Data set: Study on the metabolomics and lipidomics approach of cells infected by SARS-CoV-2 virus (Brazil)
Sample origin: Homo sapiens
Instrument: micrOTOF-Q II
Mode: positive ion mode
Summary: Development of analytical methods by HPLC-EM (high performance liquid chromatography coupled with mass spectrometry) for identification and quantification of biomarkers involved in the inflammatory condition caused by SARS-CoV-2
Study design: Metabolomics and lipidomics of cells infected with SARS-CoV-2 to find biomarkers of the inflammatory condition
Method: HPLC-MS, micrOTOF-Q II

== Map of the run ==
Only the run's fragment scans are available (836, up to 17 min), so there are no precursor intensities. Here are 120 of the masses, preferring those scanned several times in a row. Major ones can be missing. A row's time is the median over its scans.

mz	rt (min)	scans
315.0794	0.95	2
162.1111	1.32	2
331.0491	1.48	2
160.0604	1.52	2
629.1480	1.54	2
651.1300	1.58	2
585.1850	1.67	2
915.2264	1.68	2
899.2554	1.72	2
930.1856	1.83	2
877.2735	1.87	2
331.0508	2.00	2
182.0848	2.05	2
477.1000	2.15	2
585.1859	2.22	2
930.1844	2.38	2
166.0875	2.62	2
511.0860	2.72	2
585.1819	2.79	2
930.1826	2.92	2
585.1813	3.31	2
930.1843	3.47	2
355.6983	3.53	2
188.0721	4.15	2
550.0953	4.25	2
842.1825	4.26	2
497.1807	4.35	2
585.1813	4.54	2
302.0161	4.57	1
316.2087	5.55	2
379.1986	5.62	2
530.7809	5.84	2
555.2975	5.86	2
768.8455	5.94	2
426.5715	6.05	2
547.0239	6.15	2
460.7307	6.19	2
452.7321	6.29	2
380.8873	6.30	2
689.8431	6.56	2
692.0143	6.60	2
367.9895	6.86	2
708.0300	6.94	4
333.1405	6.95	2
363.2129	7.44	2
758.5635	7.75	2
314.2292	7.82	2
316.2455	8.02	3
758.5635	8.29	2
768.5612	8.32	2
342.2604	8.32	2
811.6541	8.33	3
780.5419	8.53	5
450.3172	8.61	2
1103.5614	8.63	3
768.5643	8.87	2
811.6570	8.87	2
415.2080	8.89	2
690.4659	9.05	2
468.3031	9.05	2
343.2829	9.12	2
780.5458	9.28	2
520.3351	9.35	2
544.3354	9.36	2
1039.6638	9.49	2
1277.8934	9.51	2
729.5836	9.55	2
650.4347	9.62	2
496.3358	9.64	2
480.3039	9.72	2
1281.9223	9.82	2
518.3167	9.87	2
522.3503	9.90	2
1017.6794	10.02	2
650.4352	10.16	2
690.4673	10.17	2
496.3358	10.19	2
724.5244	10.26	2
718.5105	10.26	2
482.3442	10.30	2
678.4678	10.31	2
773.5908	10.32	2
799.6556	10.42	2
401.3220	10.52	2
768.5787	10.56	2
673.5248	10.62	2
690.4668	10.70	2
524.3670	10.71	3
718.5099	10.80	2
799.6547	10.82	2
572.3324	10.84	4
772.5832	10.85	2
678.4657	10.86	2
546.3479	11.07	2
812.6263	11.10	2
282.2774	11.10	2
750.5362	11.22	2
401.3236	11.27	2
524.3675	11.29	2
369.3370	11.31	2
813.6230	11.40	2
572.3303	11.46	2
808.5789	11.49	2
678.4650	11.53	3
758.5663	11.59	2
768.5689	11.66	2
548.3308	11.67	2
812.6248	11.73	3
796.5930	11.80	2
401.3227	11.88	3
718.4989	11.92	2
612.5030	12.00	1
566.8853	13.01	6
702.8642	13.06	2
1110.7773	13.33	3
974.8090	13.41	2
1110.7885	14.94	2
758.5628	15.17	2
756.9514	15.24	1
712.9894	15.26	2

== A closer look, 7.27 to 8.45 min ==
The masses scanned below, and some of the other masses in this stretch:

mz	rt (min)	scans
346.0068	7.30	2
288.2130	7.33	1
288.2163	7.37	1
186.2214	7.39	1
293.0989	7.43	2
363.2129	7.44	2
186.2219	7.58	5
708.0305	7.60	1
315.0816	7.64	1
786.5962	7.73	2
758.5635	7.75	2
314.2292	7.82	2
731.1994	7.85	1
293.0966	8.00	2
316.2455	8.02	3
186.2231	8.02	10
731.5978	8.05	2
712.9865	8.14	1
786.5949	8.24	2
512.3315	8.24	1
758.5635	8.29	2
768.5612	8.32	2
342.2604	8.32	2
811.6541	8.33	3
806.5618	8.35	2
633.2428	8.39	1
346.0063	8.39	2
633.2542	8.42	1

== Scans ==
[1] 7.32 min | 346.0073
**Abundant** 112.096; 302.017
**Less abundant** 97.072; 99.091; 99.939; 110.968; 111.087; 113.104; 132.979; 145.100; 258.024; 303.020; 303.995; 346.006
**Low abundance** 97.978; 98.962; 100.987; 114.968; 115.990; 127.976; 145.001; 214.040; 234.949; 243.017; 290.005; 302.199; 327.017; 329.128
Losses from the precursor: CO2 to 302.017. Fragments with one fitting formula: 99.091 C5H11N2+.

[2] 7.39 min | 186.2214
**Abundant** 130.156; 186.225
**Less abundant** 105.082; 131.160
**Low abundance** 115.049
Best ion formula, uncertain: C12H28N+. Some main peaks are unassigned, so the spectrum may be mixed.

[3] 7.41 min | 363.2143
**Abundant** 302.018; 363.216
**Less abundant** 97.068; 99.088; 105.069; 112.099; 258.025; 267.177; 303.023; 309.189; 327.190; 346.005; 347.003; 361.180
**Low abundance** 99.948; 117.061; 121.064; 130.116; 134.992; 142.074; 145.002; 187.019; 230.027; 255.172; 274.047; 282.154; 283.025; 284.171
Best ion formula, uncertain: C21H31O5+. Some main peaks are unassigned, so the spectrum may be mixed.

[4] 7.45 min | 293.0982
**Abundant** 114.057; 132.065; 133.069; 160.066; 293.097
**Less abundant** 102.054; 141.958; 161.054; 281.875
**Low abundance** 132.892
The ion is C10H17N2O8+. This scan alone may not settle the call.

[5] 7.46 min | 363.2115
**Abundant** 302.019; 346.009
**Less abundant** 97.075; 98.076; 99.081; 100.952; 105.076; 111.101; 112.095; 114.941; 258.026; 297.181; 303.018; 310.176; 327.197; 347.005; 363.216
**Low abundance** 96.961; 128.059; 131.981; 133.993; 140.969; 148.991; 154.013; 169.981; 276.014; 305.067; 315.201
Fragments with one fitting formula: 99.081 C6H11O+, 97.075 C5H9N2+.

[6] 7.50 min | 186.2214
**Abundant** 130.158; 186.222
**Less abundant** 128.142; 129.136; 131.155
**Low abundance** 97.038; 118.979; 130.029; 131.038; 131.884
Peaks explained: 130.158 C8H20N+, 128.142 C8H18N+. The ion is C12H28N+. Likely class: Organonitrogen compounds.

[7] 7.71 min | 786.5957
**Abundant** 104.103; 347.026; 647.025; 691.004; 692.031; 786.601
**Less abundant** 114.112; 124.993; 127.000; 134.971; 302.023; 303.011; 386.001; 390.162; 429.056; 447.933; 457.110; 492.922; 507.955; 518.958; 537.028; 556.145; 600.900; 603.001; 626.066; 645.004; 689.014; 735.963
Best ion formula, uncertain: C44H85NO8P+. Some main peaks are unassigned, so the spectrum may be mixed.

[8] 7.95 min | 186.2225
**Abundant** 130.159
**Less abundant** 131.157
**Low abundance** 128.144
The ion is C12H28N+.

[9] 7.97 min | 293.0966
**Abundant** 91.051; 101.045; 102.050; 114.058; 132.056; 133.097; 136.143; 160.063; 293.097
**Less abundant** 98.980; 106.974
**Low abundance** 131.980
Assigned ions: 133.097 C5H13N2O2+, 91.051 C2H7N2O2+. The ion is C10H17N2O8+. Likely class: Carboxylic acids and derivatives.

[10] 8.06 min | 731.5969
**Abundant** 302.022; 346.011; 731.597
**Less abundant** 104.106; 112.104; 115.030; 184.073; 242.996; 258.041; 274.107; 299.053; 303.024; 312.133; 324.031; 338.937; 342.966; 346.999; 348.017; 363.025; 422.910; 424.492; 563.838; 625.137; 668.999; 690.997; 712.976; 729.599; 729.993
Best ion formula, uncertain: C41H84N2O6P+. This scan alone may not settle the call.

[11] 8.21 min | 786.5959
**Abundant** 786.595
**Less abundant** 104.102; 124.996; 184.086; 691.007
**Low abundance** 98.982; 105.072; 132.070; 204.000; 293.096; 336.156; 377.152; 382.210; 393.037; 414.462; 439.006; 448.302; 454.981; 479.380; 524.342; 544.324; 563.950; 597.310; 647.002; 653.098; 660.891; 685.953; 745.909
Best ion formula, uncertain: C44H85NO8P+.

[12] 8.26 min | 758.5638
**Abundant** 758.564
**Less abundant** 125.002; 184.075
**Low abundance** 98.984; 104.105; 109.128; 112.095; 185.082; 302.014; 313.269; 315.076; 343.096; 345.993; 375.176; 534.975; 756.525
Ion C42H81NO8P+, likely [M+H]+ of C42H80NO8P; structure open. Likely class: Glycerophospholipids.

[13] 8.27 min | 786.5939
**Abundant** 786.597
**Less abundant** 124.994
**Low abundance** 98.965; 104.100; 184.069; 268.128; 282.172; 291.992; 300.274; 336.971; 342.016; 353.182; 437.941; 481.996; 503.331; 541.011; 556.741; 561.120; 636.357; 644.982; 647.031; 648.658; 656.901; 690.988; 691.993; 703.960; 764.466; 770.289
Best ion formula, uncertain: C44H85NO8P+.

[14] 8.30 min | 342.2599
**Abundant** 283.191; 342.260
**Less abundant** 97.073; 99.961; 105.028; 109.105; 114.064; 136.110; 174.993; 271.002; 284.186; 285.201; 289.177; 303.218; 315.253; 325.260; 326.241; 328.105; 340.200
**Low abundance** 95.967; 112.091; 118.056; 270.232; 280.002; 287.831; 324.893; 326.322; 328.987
Ranked ion formulas (unconfirmed): C19H36NO4+, score 0.21.

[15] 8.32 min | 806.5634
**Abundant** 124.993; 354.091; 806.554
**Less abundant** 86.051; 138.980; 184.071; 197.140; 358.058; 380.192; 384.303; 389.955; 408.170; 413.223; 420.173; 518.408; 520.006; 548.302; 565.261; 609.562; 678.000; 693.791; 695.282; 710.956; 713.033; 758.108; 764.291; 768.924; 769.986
Fragments are those of a phosphatidylcholine. Mass fits PC 38:6, C46H80NO8P, as [M+H]+. Sum composition; the individual chains are not resolved.

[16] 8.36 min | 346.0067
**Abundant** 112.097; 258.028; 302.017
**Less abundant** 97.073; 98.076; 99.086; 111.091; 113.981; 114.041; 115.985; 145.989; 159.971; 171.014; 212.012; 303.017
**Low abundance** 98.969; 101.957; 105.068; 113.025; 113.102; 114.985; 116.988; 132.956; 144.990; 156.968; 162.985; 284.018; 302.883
Losses from the precursor: CO2 to 302.017. Fragments with one fitting formula: 111.091 C6H11N2+.

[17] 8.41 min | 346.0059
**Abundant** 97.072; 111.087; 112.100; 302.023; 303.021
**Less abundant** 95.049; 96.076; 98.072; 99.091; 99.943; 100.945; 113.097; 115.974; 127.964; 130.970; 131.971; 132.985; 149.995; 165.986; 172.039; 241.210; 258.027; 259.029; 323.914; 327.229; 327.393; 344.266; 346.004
Fragments with one fitting formula: 99.091 C5H11N2+, 95.049 C6H7O+.

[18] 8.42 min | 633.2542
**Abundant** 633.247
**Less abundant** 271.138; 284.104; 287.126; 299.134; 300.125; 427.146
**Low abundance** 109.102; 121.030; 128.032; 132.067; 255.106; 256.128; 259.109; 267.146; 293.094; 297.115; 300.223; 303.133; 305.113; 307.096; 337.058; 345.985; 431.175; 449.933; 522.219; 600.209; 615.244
Losses from the precursor: H2O to 615.244. Ranked ion formulas (unconfirmed): C30H41N4O9S+, score 0.10.

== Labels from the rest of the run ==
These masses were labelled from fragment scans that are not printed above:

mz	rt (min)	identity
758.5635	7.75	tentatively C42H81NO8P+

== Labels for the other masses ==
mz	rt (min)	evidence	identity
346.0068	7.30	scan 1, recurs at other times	unlabelled (perhaps background, or a peak's tail)
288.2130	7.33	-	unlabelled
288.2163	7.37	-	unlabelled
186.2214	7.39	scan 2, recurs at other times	tentatively C12H28N+ (the spectrum may be mixed) (perhaps background, or a peak's tail)
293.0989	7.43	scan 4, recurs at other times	probably C10H17N2O8+ (perhaps background, or a peak's tail)
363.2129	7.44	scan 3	tentatively C21H31O5+ (the spectrum may be mixed)
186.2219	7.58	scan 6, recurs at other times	C12H28N+ (perhaps background, or a peak's tail)
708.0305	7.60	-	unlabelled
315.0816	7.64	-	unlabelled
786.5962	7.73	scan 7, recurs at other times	tentatively C44H85NO8P+ (the spectrum may be mixed) (perhaps background, or a peak's tail)
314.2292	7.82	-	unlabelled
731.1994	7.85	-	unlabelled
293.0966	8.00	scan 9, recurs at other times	C10H17N2O8+ (perhaps background, or a peak's tail)
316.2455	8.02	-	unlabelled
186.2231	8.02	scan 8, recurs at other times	C12H28N+ (perhaps background, or a peak's tail)
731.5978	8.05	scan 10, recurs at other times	tentatively C41H84N2O6P+ (perhaps background, or a peak's tail)
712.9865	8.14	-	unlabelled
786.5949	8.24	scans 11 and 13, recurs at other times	tentatively C44H85NO8P+ (perhaps background, or a peak's tail)
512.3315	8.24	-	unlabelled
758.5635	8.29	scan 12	probably C42H80NO8P [M+H]+
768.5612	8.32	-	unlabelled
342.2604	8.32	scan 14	unlabelled
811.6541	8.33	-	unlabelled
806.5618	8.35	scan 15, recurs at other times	PC 38:6, C46H80NO8P [M+H]+ (perhaps background, or a peak's tail)
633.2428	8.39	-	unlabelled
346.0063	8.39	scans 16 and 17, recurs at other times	unlabelled (perhaps background, or a peak's tail)
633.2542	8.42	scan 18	unlabelled